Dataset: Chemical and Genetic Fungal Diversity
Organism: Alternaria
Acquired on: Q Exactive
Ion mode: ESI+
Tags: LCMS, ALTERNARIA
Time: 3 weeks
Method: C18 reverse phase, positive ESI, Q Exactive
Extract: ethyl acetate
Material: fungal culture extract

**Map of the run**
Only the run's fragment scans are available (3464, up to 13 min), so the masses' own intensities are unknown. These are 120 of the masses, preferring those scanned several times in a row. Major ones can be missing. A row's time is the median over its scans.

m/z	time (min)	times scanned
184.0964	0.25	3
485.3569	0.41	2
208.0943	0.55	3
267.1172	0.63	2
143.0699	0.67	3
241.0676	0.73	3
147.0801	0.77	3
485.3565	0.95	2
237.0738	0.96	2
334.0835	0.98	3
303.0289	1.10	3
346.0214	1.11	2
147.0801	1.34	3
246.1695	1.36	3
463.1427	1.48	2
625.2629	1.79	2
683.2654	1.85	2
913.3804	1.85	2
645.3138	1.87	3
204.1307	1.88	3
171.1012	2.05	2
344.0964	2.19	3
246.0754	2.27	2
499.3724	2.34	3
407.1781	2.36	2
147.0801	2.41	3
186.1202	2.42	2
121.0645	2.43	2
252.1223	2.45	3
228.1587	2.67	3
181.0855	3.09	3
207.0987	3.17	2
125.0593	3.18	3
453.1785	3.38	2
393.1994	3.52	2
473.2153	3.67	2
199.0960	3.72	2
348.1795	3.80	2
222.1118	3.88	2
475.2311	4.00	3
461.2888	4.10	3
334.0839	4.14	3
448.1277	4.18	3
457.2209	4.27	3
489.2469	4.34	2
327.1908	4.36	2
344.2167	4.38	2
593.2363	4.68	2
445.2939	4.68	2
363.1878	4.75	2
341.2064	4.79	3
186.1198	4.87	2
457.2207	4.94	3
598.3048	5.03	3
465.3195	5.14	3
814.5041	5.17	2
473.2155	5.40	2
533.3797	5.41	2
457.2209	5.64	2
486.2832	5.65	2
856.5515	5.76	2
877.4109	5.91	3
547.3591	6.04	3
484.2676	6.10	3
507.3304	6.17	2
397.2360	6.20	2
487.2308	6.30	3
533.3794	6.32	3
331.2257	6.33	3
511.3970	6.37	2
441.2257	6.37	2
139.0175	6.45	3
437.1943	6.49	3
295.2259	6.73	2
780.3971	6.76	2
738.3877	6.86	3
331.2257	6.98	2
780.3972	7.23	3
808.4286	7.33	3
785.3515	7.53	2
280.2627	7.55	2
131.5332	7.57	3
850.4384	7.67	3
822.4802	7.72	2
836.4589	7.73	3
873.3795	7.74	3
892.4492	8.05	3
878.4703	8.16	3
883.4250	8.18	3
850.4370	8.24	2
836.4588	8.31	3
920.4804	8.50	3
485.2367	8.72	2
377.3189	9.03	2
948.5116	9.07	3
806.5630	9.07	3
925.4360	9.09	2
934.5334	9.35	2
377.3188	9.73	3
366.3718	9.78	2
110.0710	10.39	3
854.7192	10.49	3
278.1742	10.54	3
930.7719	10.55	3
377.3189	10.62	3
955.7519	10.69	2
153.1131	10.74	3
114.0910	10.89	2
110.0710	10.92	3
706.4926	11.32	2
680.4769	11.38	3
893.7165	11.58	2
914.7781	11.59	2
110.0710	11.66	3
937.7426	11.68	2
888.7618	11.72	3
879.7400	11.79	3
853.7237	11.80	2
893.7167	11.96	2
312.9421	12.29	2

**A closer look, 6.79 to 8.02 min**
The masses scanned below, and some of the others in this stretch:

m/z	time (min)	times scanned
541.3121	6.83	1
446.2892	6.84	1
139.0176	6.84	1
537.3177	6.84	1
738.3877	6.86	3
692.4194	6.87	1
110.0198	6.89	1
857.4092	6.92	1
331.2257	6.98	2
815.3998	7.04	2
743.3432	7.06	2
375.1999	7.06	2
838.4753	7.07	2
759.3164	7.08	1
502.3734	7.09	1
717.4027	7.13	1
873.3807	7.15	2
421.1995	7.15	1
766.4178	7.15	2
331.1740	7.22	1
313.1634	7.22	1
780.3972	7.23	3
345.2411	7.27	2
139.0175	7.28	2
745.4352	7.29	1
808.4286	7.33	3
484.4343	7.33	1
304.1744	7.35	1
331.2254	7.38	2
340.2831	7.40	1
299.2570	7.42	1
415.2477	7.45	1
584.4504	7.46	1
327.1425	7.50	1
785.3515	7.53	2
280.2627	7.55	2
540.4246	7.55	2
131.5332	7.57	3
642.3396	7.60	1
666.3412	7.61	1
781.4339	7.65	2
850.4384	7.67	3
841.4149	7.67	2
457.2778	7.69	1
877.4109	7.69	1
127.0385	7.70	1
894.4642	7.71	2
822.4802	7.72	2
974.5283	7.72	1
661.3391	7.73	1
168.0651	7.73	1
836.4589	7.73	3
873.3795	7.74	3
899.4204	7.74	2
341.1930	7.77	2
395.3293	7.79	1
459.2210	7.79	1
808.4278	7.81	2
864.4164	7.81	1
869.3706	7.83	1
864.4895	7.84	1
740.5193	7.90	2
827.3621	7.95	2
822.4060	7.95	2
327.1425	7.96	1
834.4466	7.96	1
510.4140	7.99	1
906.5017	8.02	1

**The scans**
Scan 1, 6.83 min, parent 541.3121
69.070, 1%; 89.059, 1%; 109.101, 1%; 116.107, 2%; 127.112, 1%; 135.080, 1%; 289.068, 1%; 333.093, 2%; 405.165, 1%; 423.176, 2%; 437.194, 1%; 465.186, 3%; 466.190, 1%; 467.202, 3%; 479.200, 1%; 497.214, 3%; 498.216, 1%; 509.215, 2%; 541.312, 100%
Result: The ion is C30H46NaO7+. A better scan would help confirm this.

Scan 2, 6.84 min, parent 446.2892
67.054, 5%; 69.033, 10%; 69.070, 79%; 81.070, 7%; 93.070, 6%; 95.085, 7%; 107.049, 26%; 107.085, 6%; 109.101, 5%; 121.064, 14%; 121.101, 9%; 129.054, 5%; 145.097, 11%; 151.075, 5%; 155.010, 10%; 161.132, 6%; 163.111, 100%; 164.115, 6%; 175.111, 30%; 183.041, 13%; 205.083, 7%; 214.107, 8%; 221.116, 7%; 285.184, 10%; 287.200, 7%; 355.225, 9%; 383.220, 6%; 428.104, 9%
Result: Tentative composition C26H40NO5+.
Annotated peaks: 67.054 C5H7+; 69.033 C4H5O+; 69.070 C5H9+; 81.070 C6H9+; 93.070 C7H9+; 95.085 C7H11+; 107.049 C7H7O+; 107.085 C8H11+; 109.101 C8H13+; 121.064 C8H9O+; 121.101 C9H13+; 129.054 C6H9O3+; 151.075 C9H11O2+; 161.132 C12H17+; 163.111 C11H15O+; 175.111 C12H15O+; 214.107 C10H16NO4+; 221.116 C13H17O3+; 285.184 C19H25O2+; 287.200 C19H27O2+; 355.225 C23H31O3+ (C3H9NO2 lost); 383.220 C24H31O4+

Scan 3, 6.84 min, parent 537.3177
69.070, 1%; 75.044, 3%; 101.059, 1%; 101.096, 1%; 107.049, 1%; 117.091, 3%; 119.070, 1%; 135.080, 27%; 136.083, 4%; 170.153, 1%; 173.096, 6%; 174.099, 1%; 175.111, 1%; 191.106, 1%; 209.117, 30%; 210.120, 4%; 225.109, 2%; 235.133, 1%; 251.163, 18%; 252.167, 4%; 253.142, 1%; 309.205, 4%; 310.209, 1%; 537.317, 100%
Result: By mass alone: 135.080 C9H11O+, 117.091 C6H13O2+, 75.044 C3H7O2+. Formula: undetermined. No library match.

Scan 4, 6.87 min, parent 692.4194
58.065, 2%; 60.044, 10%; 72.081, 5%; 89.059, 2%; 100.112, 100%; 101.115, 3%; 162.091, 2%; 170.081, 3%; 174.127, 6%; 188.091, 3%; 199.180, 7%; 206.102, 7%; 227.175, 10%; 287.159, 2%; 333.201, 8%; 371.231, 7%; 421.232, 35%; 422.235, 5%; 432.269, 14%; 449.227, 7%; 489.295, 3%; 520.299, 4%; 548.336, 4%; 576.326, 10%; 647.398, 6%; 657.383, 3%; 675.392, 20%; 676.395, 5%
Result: Likely formula C35H54N4O9 ([M+NH4]+, ion C35H58N5O9+). Class: Peptidomimetics.
Annotated peaks: 60.044 C2H6NO+; 72.081 C4H10N+; 100.112 C6H14N+; 174.127 C12H16N+; 199.180 C11H23N2O+; 206.102 C8H16NO5+; 227.175 C12H23N2O2+; 333.201 C15H29N2O6+; 371.231 C22H31N2O3+; 421.232 C22H33N2O6+; 432.269 C20H38N3O7+; 449.227 C23H33N2O7+; 520.299 C27H42N3O7+; 576.326 C30H46N3O8+; 647.398 C34H55N4O8+ (CH3NO lost); 675.392 C35H55N4O9+ (NH3 lost)

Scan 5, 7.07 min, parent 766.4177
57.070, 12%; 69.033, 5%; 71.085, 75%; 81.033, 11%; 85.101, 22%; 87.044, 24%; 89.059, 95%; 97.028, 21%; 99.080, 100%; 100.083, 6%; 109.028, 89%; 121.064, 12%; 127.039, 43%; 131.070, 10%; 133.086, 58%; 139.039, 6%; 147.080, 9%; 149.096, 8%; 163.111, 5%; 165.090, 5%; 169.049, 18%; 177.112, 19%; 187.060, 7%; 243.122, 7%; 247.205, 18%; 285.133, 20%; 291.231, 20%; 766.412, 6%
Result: Tentative composition C36H64NO16+.
Annotated peaks: 57.070 C4H9+; 69.033 C4H5O+; 71.085 C5H11+; 81.033 C5H5O+; 85.101 C6H13+; 87.044 C4H7O2+; 89.059 C4H9O2+; 97.028 C5H5O2+; 99.080 C6H11O+; 109.028 C6H5O2+; 121.064 C8H9O+; 127.039 C6H7O3+; 131.070 C6H11O3+; 133.086 C6H13O3+; 139.039 C7H7O3+; 147.080 C10H11O+; 149.096 C10H13O+; 163.111 C11H15O+; 165.090 C10H13O2+; 169.049 C8H9O4+; 177.112 C8H17O4+; 187.060 C8H11O5+; 243.122 C12H19O5+; 247.205 C17H27O+; 285.133 C14H21O6+; 291.231 C19H31O2+; 766.412 C36H64NO16+ precursor

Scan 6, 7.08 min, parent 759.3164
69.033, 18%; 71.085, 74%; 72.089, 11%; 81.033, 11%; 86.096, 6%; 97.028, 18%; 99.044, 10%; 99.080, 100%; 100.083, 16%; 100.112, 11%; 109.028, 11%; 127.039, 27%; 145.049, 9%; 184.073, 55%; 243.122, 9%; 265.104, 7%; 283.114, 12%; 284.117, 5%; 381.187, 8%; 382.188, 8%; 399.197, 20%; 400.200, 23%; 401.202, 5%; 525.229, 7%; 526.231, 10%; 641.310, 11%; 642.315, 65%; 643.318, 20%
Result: By mass alone: 145.049 C6H9O4+, 127.039 C6H7O3+, 109.028 C6H5O2+, 100.112 C6H14N+, 99.080 C6H11O+, 99.044 C5H7O2+, 97.028 C5H5O2+, 86.096 C5H12N+, 81.033 C5H5O+, 71.085 C5H11+, 69.033 C4H5O+. Formula: undetermined. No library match.

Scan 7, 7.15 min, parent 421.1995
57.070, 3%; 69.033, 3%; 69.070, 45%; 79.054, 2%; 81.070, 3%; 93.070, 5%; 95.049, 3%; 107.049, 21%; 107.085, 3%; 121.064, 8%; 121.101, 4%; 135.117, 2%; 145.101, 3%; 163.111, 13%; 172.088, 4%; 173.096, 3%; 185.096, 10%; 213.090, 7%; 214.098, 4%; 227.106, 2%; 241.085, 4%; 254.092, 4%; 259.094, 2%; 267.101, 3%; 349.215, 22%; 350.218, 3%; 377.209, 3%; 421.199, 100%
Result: The ion is C26H29O5+.
Annotated peaks: 57.070 C4H9+; 69.033 C4H5O+; 69.070 C5H9+; 79.054 C6H7+; 81.070 C6H9+; 93.070 C7H9+; 95.049 C6H7O+; 107.049 C7H7O+; 107.085 C8H11+; 121.064 C8H9O+; 121.101 C9H13+; 135.117 C10H15+; 145.101 C11H13+; 163.111 C11H15O+; 173.096 C12H13O+; 185.096 C13H13O+; 213.090 C14H13O2+; 227.106 C15H15O2+; 241.085 C15H13O3+; 267.101 C17H15O3+; 349.215 C24H29O2+ (C2O3 lost); 377.209 C25H29O3+ (CO2 lost); 421.199 C26H29O5+ precursor

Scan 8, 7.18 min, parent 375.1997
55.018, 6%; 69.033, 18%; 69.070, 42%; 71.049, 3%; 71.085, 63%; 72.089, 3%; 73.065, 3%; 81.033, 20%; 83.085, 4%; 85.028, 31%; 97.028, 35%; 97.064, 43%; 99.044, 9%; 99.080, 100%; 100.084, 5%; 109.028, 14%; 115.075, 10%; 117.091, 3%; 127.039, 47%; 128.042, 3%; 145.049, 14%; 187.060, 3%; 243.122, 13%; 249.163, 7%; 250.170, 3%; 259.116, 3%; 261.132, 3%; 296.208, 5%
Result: The ion is C18H31O8+. Class: Saccharolipids.
Annotated peaks: 55.018 C3H3O+; 69.033 C4H5O+; 69.070 C5H9+; 71.085 C5H11+; 81.033 C5H5O+; 83.085 C6H11+; 85.028 C4H5O2+; 97.028 C5H5O2+; 97.064 C6H9O+; 99.044 C5H7O2+; 99.080 C6H11O+; 109.028 C6H5O2+; 115.075 C6H11O2+; 127.039 C6H7O3+; 145.049 C6H9O4+; 243.122 C12H19O5+

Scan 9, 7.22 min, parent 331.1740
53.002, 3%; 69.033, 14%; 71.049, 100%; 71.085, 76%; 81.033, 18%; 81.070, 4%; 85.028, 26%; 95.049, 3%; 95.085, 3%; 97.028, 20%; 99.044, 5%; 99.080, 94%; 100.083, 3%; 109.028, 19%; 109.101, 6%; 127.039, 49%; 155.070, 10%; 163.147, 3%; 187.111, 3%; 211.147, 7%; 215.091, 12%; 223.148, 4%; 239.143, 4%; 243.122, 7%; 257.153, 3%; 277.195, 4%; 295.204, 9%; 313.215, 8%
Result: The ion is C16H27O7+.
Annotated peaks: 69.033 C4H5O+; 71.049 C4H7O+; 71.085 C5H11+; 81.033 C5H5O+; 81.070 C6H9+; 85.028 C4H5O2+; 97.028 C5H5O2+; 99.044 C5H7O2+; 99.080 C6H11O+; 109.028 C6H5O2+; 109.101 C8H13+; 127.039 C6H7O3+; 155.070 C8H11O3+; 215.091 C10H15O5+; 243.122 C12H19O5+ (C4H8O2 lost)

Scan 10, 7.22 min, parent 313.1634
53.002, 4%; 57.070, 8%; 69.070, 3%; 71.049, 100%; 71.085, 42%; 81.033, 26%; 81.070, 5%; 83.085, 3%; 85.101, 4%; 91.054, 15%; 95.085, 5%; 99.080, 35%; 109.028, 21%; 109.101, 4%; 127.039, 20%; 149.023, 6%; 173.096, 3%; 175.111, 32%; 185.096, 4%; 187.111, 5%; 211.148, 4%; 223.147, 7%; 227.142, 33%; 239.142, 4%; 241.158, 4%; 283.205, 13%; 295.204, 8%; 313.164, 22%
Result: The ion is C16H25O6+. Another ion of the same compound would help confirm this.
Annotated peaks: 57.070 C4H9+; 71.049 C4H7O+; 71.085 C5H11+; 81.033 C5H5O+; 81.070 C6H9+; 85.101 C6H13+; 91.054 C7H7+; 95.085 C7H11+; 99.080 C6H11O+; 109.028 C6H5O2+; 127.039 C6H7O3+; 149.023 C8H5O3+; 175.111 C12H15O+; 187.111 C13H15O+; 313.164 C16H25O6+ precursor

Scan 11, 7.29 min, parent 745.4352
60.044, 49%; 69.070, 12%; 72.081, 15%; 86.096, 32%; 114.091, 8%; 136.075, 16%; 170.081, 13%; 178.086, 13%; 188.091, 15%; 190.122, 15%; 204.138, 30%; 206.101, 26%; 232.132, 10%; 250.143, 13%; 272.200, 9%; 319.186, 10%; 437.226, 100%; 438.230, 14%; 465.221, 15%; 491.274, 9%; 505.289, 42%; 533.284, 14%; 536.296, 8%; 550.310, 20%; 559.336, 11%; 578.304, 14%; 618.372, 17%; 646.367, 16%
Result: Likely formula C39H60N4O10 ([M+H]+, ion C39H61N4O10+). Class: Peptidomimetics.
Annotated peaks: 60.044 C2H6NO+; 69.070 C5H9+; 72.081 C4H10N+; 86.096 C5H12N+; 114.091 C6H12NO+; 136.075 C8H10NO+; 170.081 C8H12NO3+; 178.086 C10H12NO2+; 188.091 C8H14NO4+; 190.122 C12H16NO+; 204.138 C13H18NO+; 206.101 C8H16NO5+; 232.132 C14H18NO2+; 250.143 C14H20NO3+; 272.200 C18H26NO+; 319.186 C14H27N2O6+; 437.226 C22H33N2O7+; 465.221 C23H33N2O8+; 491.274 C26H39N2O7+; 505.289 C27H41N2O7+; 533.284 C28H41N2O8+; 536.296 C27H42N3O8+; 550.310 C28H44N3O8+; 559.336 C31H47N2O7+; 578.304 C29H44N3O9+; 618.372 C33H52N3O8+; 646.367 C34H52N3O9+ (C5H9NO lost)

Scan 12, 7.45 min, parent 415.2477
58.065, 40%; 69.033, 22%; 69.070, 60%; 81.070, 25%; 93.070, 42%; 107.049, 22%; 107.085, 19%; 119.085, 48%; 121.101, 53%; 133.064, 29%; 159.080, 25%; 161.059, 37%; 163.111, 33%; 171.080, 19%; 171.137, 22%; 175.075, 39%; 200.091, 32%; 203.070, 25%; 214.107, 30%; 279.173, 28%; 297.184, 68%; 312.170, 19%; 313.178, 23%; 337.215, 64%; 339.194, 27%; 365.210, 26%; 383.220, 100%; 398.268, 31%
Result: By mass alone: 171.137 C10H19O2+, 163.111 C11H15O+, 121.101 C9H13+, 119.085 C9H11+, 107.085 C8H11+, 107.049 C7H7O+, 93.070 C7H9+, 81.070 C6H9+, 69.070 C5H9+, 69.033 C4H5O+, 58.065 C3H8N+. Formula: undetermined. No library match.

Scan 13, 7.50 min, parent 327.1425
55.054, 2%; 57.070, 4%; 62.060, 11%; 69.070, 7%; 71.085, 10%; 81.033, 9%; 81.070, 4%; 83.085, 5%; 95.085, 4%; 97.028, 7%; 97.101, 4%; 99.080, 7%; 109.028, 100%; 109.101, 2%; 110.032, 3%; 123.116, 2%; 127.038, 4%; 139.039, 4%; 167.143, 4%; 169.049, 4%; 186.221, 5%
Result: The ion is C16H23O7+.
Annotated peaks: 57.070 C4H9+; 69.070 C5H9+; 71.085 C5H11+; 81.033 C5H5O+; 81.070 C6H9+; 83.085 C6H11+; 97.028 C5H5O2+; 99.080 C6H11O+; 109.028 C6H5O2+; 139.039 C7H7O3+

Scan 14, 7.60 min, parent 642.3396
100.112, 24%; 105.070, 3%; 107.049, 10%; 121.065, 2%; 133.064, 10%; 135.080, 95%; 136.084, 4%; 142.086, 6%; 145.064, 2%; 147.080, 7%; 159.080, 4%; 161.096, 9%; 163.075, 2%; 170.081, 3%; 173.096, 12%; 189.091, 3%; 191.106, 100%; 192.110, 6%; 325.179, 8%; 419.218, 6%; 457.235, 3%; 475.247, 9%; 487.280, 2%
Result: The ion is C39H48NO7+. Class: Benzene and substituted derivatives.
Annotated peaks: 107.049 C7H7O+; 133.064 C9H9O+; 135.080 C9H11O+; 147.080 C10H11O+; 161.096 C11H13O+; 173.096 C12H13O+; 191.106 C12H15O2+; 325.179 C21H25O3+; 475.247 C30H35O5+

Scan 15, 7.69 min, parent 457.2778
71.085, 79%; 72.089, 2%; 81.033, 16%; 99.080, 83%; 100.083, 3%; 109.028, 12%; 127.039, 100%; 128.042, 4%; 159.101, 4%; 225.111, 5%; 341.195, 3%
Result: The ion is C24H41O8+.
Annotated peaks: 71.085 C5H11+; 81.033 C5H5O+; 99.080 C6H11O+; 109.028 C6H5O2+; 127.039 C6H7O3+; 159.101 C8H15O3+; 225.111 C12H17O4+

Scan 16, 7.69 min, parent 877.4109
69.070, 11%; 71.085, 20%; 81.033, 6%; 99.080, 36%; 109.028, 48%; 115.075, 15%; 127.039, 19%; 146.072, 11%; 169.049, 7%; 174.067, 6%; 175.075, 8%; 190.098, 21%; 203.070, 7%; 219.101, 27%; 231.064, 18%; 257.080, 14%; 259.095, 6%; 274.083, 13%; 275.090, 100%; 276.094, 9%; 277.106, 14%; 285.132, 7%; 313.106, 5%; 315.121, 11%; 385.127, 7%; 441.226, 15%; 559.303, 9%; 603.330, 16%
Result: By mass alone: 169.049 C8H9O4+, 127.039 C6H7O3+, 115.075 C6H11O2+, 109.028 C6H5O2+, 99.080 C6H11O+, 81.033 C5H5O+, 71.085 C5H11+, 69.070 C5H9+. Formula: undetermined. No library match.

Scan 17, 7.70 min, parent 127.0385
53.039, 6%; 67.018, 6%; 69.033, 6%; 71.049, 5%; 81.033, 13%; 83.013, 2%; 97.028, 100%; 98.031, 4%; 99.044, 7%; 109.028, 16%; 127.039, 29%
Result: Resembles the [M+H]+ spectrum of Vanillin (COc1cc(C=O)ccc1O, m/z 153.0546); the precursor differs by -C2H2. That gives C6H6O3 ([M+H]+). Probably C2H2 fewer; the site is not known. Treat the relationship as a lead only.
Annotated peaks: 53.039 C4H5+ (C2H2O3 lost); 69.033 C4H5O+ (C2H2O2 lost); 71.049 C4H7O+ (C2O2 lost); 81.033 C5H5O+ (CH2O2 lost); 83.013 C4H3O2+ (C2H4O lost); 97.028 C5H5O2+ (CH2O lost); 99.044 C5H7O2+ (CO lost); 109.028 C6H5O2+ (H2O lost); 127.039 C6H7O3+ precursor

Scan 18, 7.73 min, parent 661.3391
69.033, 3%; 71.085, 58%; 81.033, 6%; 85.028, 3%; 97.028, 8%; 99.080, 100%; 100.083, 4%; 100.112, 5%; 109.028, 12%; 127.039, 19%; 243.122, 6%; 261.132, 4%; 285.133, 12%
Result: By mass alone: 127.039 C6H7O3+, 109.028 C6H5O2+, 100.112 C6H14N+, 99.080 C6H11O+, 97.028 C5H5O2+, 81.033 C5H5O+, 71.085 C5H11+. Tentative formulas, best first: C30H54NaO14+, score 0.14; C32H53O14+, score 0.08. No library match.

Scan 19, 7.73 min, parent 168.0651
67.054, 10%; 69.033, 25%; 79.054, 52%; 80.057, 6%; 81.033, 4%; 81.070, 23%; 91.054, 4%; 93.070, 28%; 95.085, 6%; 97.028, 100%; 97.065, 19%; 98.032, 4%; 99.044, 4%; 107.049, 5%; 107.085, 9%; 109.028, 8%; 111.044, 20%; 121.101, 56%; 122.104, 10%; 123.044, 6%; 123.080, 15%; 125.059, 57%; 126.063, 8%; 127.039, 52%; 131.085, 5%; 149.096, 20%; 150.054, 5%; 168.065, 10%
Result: The ion is C8H10NO3+.
Annotated peaks: 67.054 C5H7+; 69.033 C4H5O+ (C4H5NO2 lost); 79.054 C6H7+ (C2H3NO3 lost); 81.033 C5H5O+ (C3H5NO2 lost); 81.070 C6H9+ (C2HNO3 lost); 91.054 C7H7+ (CH3NO3 lost); 93.070 C7H9+ (CHNO3 lost); 97.028 C5H5O2+ (C3H5NO lost); 97.065 C6H9O+ (C2HNO2 lost); 99.044 C5H7O2+ (C3H3NO lost); 107.049 C7H7O+ (CH3NO2 lost); 109.028 C6H5O2+ (C2H5NO lost); 111.044 C6H7O2+ (C2H3NO lost); 123.044 C7H7O2+ (CH3NO lost); 125.059 C7H9O2+ (HNCO lost); 127.039 C6H7O3+ (C2H3N lost); 150.054 C8H8NO2+ (H2O lost); 168.065 C8H10NO3+ precursor

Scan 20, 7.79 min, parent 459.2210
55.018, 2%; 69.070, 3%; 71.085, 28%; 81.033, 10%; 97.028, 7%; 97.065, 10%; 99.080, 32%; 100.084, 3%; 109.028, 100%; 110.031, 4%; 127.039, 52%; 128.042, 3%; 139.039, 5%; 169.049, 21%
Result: The ion is C22H35O10+.
Annotated peaks: 71.085 C5H11+; 81.033 C5H5O+; 97.028 C5H5O2+; 97.065 C6H9O+; 99.080 C6H11O+; 109.028 C6H5O2+; 127.039 C6H7O3+; 139.039 C7H7O3+; 169.049 C8H9O4+

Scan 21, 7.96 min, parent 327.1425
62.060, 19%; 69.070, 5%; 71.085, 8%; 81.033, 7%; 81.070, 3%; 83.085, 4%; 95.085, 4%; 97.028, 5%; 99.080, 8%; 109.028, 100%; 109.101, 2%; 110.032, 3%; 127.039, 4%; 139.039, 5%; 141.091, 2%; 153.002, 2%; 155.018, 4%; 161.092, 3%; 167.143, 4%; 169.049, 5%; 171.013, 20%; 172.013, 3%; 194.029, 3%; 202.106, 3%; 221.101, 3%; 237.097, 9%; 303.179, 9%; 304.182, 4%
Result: The ion is C16H23O7+.
Annotated peaks: 69.070 C5H9+; 71.085 C5H11+; 81.033 C5H5O+; 97.028 C5H5O2+; 99.080 C6H11O+; 109.028 C6H5O2+; 139.039 C7H7O3+; 169.049 C8H9O4+; 237.097 C9H17O7+ (C7H6 lost)

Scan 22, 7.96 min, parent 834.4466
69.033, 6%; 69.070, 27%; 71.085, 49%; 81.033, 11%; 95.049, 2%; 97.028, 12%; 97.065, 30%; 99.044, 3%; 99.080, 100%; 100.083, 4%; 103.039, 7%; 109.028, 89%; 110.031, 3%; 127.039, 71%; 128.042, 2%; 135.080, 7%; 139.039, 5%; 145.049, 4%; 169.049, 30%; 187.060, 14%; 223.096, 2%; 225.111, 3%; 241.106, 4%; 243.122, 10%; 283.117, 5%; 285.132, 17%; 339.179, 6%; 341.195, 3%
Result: Likely formula C40H64O17 ([M+NH4]+, ion C40H68NO17+).
Annotated peaks: 69.033 C4H5O+; 69.070 C5H9+; 71.085 C5H11+; 81.033 C5H5O+; 97.028 C5H5O2+; 97.065 C6H9O+; 99.080 C6H11O+; 103.039 C4H7O3+; 109.028 C6H5O2+; 127.039 C6H7O3+; 135.080 C9H11O+; 139.039 C7H7O3+; 145.049 C6H9O4+; 169.049 C8H9O4+; 187.060 C8H11O5+; 243.122 C12H19O5+; 283.117 C14H19O6+; 285.132 C14H21O6+; 339.179 C18H27O6+

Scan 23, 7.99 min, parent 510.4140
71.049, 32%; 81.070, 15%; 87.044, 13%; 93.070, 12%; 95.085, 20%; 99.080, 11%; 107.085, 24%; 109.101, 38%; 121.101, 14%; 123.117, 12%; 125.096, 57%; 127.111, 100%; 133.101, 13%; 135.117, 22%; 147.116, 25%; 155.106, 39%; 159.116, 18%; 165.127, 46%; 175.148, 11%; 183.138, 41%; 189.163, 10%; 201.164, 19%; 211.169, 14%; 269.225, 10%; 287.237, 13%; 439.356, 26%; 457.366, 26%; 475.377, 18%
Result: The ion is C30H56NO5+.
Annotated peaks: 71.049 C4H7O+; 81.070 C6H9+; 87.044 C4H7O2+; 93.070 C7H9+; 95.085 C7H11+; 99.080 C6H11O+; 107.085 C8H11+; 109.101 C8H13+; 121.101 C9H13+; 123.117 C9H15+; 125.096 C8H13O+; 127.111 C8H15O+; 133.101 C10H13+; 135.117 C10H15+; 147.116 C11H15+; 155.106 C9H15O2+; 159.116 C12H15+; 165.127 C11H17O+; 175.148 C13H19+; 183.138 C11H19O2+; 189.163 C14H21+; 201.164 C15H21+; 211.169 C13H23O2+; 269.225 C20H29+; 439.356 C30H47O2+; 457.366 C30H49O3+ (2 H2O + NH3 lost); 475.377 C30H51O4+ (H2O + NH3 lost)

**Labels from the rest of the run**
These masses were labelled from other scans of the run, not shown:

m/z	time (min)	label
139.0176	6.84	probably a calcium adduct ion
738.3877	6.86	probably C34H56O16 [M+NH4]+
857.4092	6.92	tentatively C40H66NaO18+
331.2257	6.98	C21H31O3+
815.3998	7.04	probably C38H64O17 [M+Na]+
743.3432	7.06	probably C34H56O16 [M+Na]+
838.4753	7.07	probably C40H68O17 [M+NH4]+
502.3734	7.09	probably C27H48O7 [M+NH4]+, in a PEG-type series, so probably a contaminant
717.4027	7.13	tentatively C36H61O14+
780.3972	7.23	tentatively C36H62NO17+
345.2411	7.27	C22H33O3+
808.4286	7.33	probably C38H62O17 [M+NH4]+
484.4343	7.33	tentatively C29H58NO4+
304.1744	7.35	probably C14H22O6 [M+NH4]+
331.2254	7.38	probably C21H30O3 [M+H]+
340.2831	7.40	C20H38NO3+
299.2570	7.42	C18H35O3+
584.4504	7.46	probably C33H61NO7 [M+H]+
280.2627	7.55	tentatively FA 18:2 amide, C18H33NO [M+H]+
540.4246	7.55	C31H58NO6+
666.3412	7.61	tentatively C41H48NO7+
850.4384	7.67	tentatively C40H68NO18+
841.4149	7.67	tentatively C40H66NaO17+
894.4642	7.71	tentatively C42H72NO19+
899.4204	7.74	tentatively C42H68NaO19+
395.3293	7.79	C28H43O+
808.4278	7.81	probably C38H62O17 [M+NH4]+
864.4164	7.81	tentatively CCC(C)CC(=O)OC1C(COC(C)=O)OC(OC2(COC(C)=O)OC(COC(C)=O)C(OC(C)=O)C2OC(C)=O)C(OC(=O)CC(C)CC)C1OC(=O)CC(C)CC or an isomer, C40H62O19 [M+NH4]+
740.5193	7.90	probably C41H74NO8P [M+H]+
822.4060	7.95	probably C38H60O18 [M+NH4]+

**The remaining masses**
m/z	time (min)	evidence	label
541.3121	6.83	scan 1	probably C30H46NaO7+
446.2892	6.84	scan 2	tentatively C26H40NO5+
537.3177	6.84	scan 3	no label
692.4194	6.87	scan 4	probably C35H54N4O9 [M+NH4]+
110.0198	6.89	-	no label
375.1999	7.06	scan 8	C18H31O8+
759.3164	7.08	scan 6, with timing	probably [M+K]+ of the molecule that gives 743.3432 (C34H56O16)
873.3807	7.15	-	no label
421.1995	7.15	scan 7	C26H29O5+
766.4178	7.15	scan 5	tentatively C36H64NO16+
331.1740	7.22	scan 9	C16H27O7+
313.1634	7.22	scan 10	probably C16H25O6+
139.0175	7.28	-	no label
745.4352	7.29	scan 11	probably C39H60N4O10 [M+H]+
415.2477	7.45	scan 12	no label
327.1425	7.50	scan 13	C16H23O7+
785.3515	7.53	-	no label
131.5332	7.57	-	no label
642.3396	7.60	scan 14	C39H48NO7+
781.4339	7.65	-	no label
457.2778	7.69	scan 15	C24H41O8+
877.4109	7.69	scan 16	no label
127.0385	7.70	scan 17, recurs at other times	probably C6H6O3 [M+H]+ (perhaps background, or a peak's tail)
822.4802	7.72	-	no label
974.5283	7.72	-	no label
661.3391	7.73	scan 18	no label
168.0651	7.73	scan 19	C8H10NO3+
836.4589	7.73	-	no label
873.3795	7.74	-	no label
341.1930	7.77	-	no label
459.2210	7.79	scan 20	C22H35O10+
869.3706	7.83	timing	probably [M+Na]+ of the molecule that gives 864.4164 (C40H62O19)
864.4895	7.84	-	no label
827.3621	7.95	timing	probably [M+Na]+ of the molecule that gives 822.4060 (C38H60O18)
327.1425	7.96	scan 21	C16H23O7+
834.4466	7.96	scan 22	probably C40H64O17 [M+NH4]+
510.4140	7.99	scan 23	C30H56NO5+
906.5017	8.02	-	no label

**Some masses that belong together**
- At 7.06 min, 2 masses probably come from one molecule, C34H56O16: 743.3432 [M+Na]+ and 759.3164 [M+K]+.
- At 7.81 min, 2 masses probably come from one molecule, tentatively CCC(C)CC(=O)OC1C(COC(C)=O)OC(OC2(COC(C)=O)OC(COC(C)=O)C(OC(C)=O)C2OC(C)=O)C(OC(=O)CC(C)CC)C1OC(=O)CC(C)CC or an isomer (C40H62O19): 864.4164 [M+NH4]+ and 869.3706 [M+Na]+.
- At 7.95 min, 2 masses probably come from one molecule, C38H60O18: 822.4060 [M+NH4]+ and 827.3621 [M+Na]+.